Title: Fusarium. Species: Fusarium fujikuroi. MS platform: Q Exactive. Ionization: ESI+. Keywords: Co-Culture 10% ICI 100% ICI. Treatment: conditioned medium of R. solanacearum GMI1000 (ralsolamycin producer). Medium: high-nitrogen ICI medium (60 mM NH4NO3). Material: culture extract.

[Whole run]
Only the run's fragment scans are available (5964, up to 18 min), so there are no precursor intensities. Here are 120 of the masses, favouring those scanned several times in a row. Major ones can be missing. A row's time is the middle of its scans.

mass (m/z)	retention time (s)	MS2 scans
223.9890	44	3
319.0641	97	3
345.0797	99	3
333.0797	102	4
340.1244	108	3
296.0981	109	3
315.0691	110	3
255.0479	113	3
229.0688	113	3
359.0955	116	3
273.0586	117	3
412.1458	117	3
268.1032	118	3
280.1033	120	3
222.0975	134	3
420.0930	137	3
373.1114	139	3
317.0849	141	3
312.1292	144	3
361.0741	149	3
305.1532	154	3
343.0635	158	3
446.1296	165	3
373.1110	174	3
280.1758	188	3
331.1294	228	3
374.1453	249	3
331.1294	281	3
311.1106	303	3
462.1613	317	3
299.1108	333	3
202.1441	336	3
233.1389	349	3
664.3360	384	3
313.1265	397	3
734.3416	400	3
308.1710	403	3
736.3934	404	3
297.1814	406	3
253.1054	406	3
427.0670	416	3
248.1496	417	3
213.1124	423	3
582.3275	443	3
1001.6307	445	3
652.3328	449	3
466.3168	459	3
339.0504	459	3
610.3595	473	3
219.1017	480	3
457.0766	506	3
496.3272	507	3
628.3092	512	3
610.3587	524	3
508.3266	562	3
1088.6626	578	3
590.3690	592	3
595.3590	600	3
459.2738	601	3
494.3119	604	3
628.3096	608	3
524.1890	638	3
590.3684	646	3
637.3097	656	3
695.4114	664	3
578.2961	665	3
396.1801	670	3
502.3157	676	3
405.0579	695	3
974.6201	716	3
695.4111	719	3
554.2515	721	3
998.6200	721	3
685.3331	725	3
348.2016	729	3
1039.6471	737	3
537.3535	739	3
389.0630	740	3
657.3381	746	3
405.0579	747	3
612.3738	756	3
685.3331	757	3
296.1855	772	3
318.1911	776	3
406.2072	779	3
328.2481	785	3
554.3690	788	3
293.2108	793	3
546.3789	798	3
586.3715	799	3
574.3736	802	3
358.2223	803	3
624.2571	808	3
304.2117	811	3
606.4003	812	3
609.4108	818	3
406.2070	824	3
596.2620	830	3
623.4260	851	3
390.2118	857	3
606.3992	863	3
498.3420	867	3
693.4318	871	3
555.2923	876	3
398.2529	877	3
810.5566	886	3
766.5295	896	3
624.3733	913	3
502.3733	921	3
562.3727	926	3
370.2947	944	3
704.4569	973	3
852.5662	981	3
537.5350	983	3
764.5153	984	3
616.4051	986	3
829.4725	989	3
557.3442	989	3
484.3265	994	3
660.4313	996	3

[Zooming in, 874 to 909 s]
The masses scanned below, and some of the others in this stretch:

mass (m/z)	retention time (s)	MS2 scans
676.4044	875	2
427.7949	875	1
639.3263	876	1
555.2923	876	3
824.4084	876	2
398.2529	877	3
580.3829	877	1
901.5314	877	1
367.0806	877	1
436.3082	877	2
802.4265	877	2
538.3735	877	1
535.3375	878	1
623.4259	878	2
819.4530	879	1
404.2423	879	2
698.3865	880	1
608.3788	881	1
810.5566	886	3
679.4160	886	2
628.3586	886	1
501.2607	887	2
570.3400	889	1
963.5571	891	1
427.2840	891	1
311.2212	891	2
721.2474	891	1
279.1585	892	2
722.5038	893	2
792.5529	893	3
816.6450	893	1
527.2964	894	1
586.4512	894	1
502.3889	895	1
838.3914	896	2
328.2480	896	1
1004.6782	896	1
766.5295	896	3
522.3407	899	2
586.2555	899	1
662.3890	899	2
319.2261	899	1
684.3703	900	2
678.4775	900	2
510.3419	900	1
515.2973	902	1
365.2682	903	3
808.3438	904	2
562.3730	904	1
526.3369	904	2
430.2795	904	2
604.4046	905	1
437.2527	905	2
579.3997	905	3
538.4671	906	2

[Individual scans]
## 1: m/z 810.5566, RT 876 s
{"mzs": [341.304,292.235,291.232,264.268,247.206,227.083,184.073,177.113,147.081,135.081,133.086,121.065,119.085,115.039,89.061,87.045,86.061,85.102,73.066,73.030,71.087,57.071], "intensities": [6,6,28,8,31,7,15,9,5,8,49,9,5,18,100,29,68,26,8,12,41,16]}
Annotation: Composition C41H80NO14+; not identified further. A better scan would help confirm this. (p = 0.90).
Fragment ions:
291.232 C19H31O2+
247.206 C17H27O+
177.113 C8H17O4+
147.081 C10H11O+
135.081 C9H11O+
133.086 C6H13O3+
121.065 C8H9O+
119.085 C9H11+
115.039 C5H7O3+
89.061 C4H9O2+
87.045 C4H7O2+
85.102 C6H13+
73.066 C4H9O+
73.030 C3H5O2+
71.087 C5H11+
57.071 C4H9+

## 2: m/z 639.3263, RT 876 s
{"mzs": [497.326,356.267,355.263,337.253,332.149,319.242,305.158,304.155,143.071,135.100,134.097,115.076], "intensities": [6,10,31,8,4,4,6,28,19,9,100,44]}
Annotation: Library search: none. No formula scored well. Small ions: 134.097 C9H12N+, 115.076 C6H11O2+.

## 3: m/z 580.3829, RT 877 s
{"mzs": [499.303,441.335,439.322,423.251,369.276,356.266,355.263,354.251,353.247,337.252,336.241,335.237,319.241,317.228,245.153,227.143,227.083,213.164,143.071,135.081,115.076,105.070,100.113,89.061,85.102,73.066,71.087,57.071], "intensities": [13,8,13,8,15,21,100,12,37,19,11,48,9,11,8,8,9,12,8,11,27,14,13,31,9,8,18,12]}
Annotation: Likely formula C32H50O8 ([M+NH4]+, ion C32H54NO8+). A better scan would help confirm this. (p = 0.72).
Fragment ions:
439.322 C29H43O3+
355.263 C24H35O2+
317.228 C24H29+
245.153 C16H21O2+
213.164 C16H21+
135.081 C9H11O+
115.076 C6H11O2+
105.070 C8H9+
85.102 C6H13+
73.066 C4H9O+
71.087 C5H11+

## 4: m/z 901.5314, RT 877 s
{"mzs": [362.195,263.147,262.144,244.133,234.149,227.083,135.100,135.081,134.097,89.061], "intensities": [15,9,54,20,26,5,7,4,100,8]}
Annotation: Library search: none. No formula scored well. Small ions: 134.097 C9H12N+, 89.061 C4H9O2+.

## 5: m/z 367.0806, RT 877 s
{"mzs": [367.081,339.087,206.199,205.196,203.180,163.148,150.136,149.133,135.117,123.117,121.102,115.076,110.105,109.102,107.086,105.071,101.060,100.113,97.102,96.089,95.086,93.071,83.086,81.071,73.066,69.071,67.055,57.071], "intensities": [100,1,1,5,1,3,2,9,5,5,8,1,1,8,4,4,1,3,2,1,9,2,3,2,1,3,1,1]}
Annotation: Ion formula probably C20H15O7+. A better scan would help confirm this.

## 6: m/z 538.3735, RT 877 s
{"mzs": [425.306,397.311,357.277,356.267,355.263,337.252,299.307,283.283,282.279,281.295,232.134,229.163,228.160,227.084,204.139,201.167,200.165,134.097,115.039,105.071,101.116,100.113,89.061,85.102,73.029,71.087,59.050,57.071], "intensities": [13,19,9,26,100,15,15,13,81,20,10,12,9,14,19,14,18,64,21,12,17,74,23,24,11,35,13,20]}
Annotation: Ion formula probably C30H52NO7+. (p = 0.84). Class: Steroids and steroid derivatives.
Fragment ions:
425.306 C28H41O3+
397.311 C27H41O2+
282.279 C18H36NO+
232.134 C14H18NO2+
228.160 C12H22NO3+
204.139 C13H18NO+
200.165 C11H22NO2+
115.039 C5H7O3+
105.071 C8H9+
85.102 C6H13+
73.029 C3H5O2+
71.087 C5H11+
59.050 C3H7O+
57.071 C4H9+

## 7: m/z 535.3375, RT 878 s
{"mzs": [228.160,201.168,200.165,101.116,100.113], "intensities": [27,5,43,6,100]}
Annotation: Likely formula C29H46N2O7 ([M+H]+, ion C29H47N2O7+). (p = 0.79). Class: Peptidomimetics.
Fragment ions:
228.160 C12H22NO3+
200.165 C11H22NO2+
100.113 C6H14N+

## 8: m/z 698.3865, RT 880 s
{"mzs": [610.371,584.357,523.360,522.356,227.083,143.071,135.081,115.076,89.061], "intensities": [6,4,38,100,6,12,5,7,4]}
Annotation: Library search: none. No formula scored well. Losses from the precursor: C6H8O6 to 522.356. Small ions: 115.076 C6H11O2+.

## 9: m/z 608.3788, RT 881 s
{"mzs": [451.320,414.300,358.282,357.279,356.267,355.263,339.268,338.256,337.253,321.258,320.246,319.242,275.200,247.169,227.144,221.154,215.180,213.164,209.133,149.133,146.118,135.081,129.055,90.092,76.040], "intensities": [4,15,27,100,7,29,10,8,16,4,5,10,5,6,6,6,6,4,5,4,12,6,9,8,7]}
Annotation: Likely formula C33H53NO9 ([M+H]+, ion C33H54NO9+). (p = 0.94). Class: Steroids and steroid derivatives.
Fragment ions:
414.300 C26H40NO3+
357.279 C24H37O2+
355.263 C24H35O2+
339.268 C24H35O+
337.253 C24H33O+
321.258 C24H33+
319.242 C24H31+
247.169 C16H23O2+
227.144 C16H19O+
221.154 C14H21O2+
215.180 C16H23+
213.164 C16H21+
209.133 C16H17+
149.133 C11H17+
146.118 C7H16NO2+
135.081 C9H11O+
129.055 C6H9O3+
90.092 C4H12NO+
76.040 C2H6NO2+

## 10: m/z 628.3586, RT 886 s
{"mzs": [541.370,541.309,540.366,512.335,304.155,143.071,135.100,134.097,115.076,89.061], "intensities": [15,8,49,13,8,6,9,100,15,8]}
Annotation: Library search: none. Formula candidates: C34H50N3O8+ 0.12. Small ions: 134.097 C9H12N+, 115.076 C6H11O2+, 89.061 C4H9O2+.

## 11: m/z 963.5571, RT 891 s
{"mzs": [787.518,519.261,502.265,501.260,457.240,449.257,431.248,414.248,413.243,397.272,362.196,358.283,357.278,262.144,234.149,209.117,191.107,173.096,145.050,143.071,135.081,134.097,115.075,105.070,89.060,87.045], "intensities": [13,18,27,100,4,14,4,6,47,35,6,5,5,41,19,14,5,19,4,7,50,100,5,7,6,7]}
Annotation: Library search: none. No formula scored well. Small ions: 135.081 C9H11O+, 134.097 C9H12N+, 105.070 C8H9+, 89.060 C4H9O2+, 87.045 C4H7O2+.

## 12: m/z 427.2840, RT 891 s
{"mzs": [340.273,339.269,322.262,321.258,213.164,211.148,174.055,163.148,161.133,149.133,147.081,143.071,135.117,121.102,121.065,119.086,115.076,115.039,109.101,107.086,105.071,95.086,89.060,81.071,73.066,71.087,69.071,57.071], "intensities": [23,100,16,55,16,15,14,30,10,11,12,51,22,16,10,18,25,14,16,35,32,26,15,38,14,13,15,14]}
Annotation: Ion formula probably C27H39O4+. (p = 0.62).
Fragment ions:
339.269 C24H35O+
321.258 C24H33+
213.164 C16H21+
211.148 C16H19+
163.148 C12H19+
161.133 C12H17+
149.133 C11H17+
147.081 C10H11O+
135.117 C10H15+
121.102 C9H13+
121.065 C8H9O+
119.086 C9H11+
115.076 C6H11O2+
115.039 C5H7O3+
109.101 C8H13+
107.086 C8H11+
105.071 C8H9+
95.086 C7H11+
81.071 C6H9+
73.066 C4H9O+
71.087 C5H11+
69.071 C5H9+
57.071 C4H9+

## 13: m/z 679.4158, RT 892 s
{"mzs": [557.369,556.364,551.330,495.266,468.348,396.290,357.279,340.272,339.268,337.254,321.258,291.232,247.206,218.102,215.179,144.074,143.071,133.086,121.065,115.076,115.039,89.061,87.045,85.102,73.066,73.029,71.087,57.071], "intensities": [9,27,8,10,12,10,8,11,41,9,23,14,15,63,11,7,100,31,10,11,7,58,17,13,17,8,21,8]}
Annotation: Ion formula probably C36H59N2O10+. (p = 0.52).
Fragment ions:
556.364 C33H50NO6+
468.348 C30H46NO3+
396.290 C26H38NO2+
357.279 C24H37O2+
339.268 C24H35O+
337.254 C24H33O+
321.258 C24H33+
291.232 C19H31O2+
247.206 C17H27O+
218.102 C9H16NO5+
215.179 C16H23+
121.065 C8H9O+
115.076 C6H11O2+
115.039 C5H7O3+
87.045 C4H7O2+
85.102 C6H13+
73.066 C4H9O+
73.029 C3H5O2+
71.087 C5H11+
57.071 C4H9+

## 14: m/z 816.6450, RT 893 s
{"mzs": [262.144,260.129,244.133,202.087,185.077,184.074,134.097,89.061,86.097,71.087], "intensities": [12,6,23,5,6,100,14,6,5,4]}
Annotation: PC 38:1, C46H90NO8P, [M+H]+; phosphatidylcholine by its class-specific fragments. Only the total of carbons and double bonds is known.
Fragment ions:
262.144 C15H20NO3+
260.129 C15H18NO3+
244.133 C15H18NO2+
202.087 C12H12NO2+
184.074 C5H15NO4P+
134.097 C9H12N+
86.097 C5H12N+
71.087 C5H11+

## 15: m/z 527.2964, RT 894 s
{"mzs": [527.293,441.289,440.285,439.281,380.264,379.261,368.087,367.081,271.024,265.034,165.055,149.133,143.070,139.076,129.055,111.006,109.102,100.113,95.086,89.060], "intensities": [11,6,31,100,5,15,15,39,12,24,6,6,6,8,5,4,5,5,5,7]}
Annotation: Composition C29H44NaO7+; not identified further. This ion alone may not settle the call.

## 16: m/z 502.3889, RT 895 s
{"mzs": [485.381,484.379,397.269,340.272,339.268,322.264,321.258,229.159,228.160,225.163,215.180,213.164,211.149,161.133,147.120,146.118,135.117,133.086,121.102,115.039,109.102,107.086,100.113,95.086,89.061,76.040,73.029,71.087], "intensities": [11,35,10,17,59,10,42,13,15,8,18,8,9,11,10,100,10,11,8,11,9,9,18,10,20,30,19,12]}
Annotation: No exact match. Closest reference: Ile-DCA, CCC(C)C(NC(=O)CCC(C)C1CCC2C3CCC4CC(O)CCC4(C)C3CC(O)C12C)C(=O)O ([M+H-H2O]+ 488.3734), shifted by +14.0157 (+CH2). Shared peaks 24, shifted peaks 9. That gives C31H52NO4+. The formula is firmer than the structure.
Fragment ions:
484.379 C31H50NO3+
339.268 C24H35O+
229.159 C16H21O+
228.160 C12H22NO3+
215.180 C16H23+
213.164 C16H21+
211.149 C16H19+
161.133 C12H17+
146.118 C7H16NO2+
135.117 C10H15+
121.102 C9H13+
109.102 C8H13+
107.086 C8H11+
100.113 C6H14N+
95.086 C7H11+

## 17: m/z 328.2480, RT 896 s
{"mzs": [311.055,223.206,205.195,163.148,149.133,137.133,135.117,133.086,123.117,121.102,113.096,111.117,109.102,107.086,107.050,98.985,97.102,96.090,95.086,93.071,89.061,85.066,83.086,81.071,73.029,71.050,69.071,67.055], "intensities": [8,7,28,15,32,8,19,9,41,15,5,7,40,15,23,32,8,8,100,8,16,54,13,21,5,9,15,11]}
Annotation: Likely formula C18H30O4 ([M+NH4]+, ion C18H34NO4+). (p = 0.86).
Fragment ions:
223.206 C15H27O+
205.195 C15H25+
163.148 C12H19+
149.133 C11H17+
137.133 C10H17+
135.117 C10H15+
123.117 C9H15+
121.102 C9H13+
113.096 C7H13O+
111.117 C8H15+
109.102 C8H13+
107.086 C8H11+
107.050 C7H7O+
97.102 C7H13+
95.086 C7H11+
93.071 C7H9+
85.066 C5H9O+
83.086 C6H11+
81.071 C6H9+
73.029 C3H5O2+
71.050 C4H7O+
69.071 C5H9+
67.055 C5H7+

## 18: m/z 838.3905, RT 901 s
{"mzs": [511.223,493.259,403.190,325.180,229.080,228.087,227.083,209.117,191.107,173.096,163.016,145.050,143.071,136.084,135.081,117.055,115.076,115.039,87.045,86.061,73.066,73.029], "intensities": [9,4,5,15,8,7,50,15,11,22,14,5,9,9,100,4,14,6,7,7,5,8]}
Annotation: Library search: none. No formula scored well. Small ions: 135.081 C9H11O+, 115.076 C6H11O2+, 115.039 C5H7O3+, 87.045 C4H7O2+, 86.061 C4H8NO+.

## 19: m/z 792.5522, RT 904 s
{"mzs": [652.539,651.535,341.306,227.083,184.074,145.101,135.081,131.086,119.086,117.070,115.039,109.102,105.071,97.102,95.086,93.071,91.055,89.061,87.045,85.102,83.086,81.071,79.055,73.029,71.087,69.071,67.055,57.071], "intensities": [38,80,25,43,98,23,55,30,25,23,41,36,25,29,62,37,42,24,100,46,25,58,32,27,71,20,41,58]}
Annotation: Ion formula probably C45H79NO8P+. (p = 0.88). Class: Glycerophospholipids.
Fragment ions:
341.306 C21H41O3+
227.083 C11H16O3P+
184.074 C5H15NO4P+
145.101 C11H13+
135.081 C9H11O+
131.086 C10H11+
119.086 C9H11+
117.070 C9H9+
115.039 C5H7O3+
109.102 C8H13+
105.071 C8H9+
97.102 C7H13+
95.086 C7H11+
93.071 C7H9+
91.055 C7H7+
87.045 C4H7O2+
85.102 C6H13+
83.086 C6H11+
81.071 C6H9+
79.055 C6H7+
73.029 C3H5O2+
71.087 C5H11+
69.071 C5H9+
67.055 C5H7+
57.071 C4H9+

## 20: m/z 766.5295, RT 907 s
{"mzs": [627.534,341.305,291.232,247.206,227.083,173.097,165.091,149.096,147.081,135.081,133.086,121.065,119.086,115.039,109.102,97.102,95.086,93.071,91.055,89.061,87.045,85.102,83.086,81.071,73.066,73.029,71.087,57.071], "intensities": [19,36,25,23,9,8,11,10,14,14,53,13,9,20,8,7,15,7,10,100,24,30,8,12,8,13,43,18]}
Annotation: [M+NH4]+ of C39H72O13; a weak lead is CCCCCCCCCc1ccc(OCCOCCOCCOCCOCCOCCOCCOCCOCCOCCOCCOCCO)cc1 or something close to it. (p = 0.52). Class: Phenol ethers.
Structure candidates for C39H72O13 [M+NH4]+, most likely first:
0.34 CCCCCCCCCc1ccc(OCCOCCOCCOCCOCCOCCOCCOCCOCCOCCOCCOCCO)cc1
0.10 CCCCCCC(C)(C)c1ccc(OCCOCCOCCOCCOCCOCCOCCOCCOCCOCCOCCOCCO)cc1
0.06 CCC(C)CCC(CC)c1ccc(OCCOCCOCCOCCOCCOCCOCCOCCOCCOCCOCCOCCO)cc1
0.03 CCCCC(CCCC)c1ccc(OCCOCCOCCOCCOCCOCCOCCOCCOCCOCCOCCOCCO)cc1
0.47 other
Fragment ions:
341.305 C21H41O3+
291.232 C19H31O2+
247.206 C17H27O+
173.097 C12H13O+
165.091 C10H13O2+
149.096 C10H13O+
147.081 C10H11O+
135.081 C9H11O+
133.086 C6H13O3+
121.065 C8H9O+
119.086 C9H11+
115.039 C5H7O3+
109.102 C8H13+
97.102 C7H13+
95.086 C7H11+
93.071 C7H9+
91.055 C7H7+
89.061 C4H9O2+
87.045 C4H7O2+
85.102 C6H13+
83.086 C6H11+
81.071 C6H9+
73.066 C4H9O+
73.029 C3H5O2+
71.087 C5H11+
57.071 C4H9+

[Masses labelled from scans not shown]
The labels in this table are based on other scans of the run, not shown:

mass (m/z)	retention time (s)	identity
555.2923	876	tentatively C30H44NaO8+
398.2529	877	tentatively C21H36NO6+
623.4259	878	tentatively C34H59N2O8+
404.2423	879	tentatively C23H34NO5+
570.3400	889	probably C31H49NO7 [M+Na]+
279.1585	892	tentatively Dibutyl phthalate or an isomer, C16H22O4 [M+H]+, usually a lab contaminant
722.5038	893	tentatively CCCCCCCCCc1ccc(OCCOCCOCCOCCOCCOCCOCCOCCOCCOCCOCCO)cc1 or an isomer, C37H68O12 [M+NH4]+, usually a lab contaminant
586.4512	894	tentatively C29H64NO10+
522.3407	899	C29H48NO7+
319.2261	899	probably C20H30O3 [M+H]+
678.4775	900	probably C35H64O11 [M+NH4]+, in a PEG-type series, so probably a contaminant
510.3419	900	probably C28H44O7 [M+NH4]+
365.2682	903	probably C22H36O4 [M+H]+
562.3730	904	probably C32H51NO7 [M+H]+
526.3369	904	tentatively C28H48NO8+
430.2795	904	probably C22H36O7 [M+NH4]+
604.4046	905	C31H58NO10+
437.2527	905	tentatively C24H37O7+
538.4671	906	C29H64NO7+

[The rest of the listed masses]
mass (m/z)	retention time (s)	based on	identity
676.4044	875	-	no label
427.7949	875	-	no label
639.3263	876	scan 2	no label
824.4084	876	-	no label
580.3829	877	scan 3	probably C32H50O8 [M+NH4]+
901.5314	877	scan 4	no label
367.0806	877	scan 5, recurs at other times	tentatively C20H15O7+ (perhaps background, or a peak's tail)
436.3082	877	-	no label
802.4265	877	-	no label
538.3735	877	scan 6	tentatively C30H52NO7+
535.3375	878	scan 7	probably C29H46N2O7 [M+H]+
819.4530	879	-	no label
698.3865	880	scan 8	no label
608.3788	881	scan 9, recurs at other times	probably C33H53NO9 [M+H]+ (perhaps background, or a peak's tail)
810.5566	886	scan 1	probably C41H80NO14+, in a PEG-type series, so probably a contaminant
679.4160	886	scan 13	tentatively C36H59N2O10+
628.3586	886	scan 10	no label
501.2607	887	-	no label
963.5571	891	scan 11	no label
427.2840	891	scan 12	tentatively C27H39O4+
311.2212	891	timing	probably [M+H]+ of the molecule that gives 328.2480 (C18H30O4)
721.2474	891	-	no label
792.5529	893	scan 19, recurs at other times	tentatively C45H79NO8P+ (perhaps background, or a peak's tail)
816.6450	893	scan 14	PC 38:1, C46H90NO8P [M+H]+
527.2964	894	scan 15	probably C29H44NaO7+
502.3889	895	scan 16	C31H52NO4+
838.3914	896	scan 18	no label
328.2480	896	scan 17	probably C18H30O4 [M+NH4]+
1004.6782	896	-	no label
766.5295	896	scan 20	tentatively CCCCCCCCCc1ccc(OCCOCCOCCOCCOCCOCCOCCOCCOCCOCCOCCOCCO)cc1 or an isomer, C39H72O13 [M+NH4]+, usually a lab contaminant
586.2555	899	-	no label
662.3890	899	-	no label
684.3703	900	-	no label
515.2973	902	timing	probably [M+Na]+ of the molecule that gives 510.3419 (C28H44O7)
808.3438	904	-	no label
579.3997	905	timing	probably [M+NH4]+ of the molecule that gives 562.3730 (C32H51NO7)

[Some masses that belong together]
- At 896 s, 2 masses probably come from one molecule, C18H30O4: 328.2480 [M+NH4]+ and 311.2212 [M+H]+.
- At 900 s, 2 masses probably come from one molecule, C28H44O7: 510.3419 [M+NH4]+ and 515.2973 [M+Na]+.
- At 904 s, 2 masses probably come from one molecule, C32H51NO7: 562.3730 [M+H]+ and 579.3997 [M+NH4]+.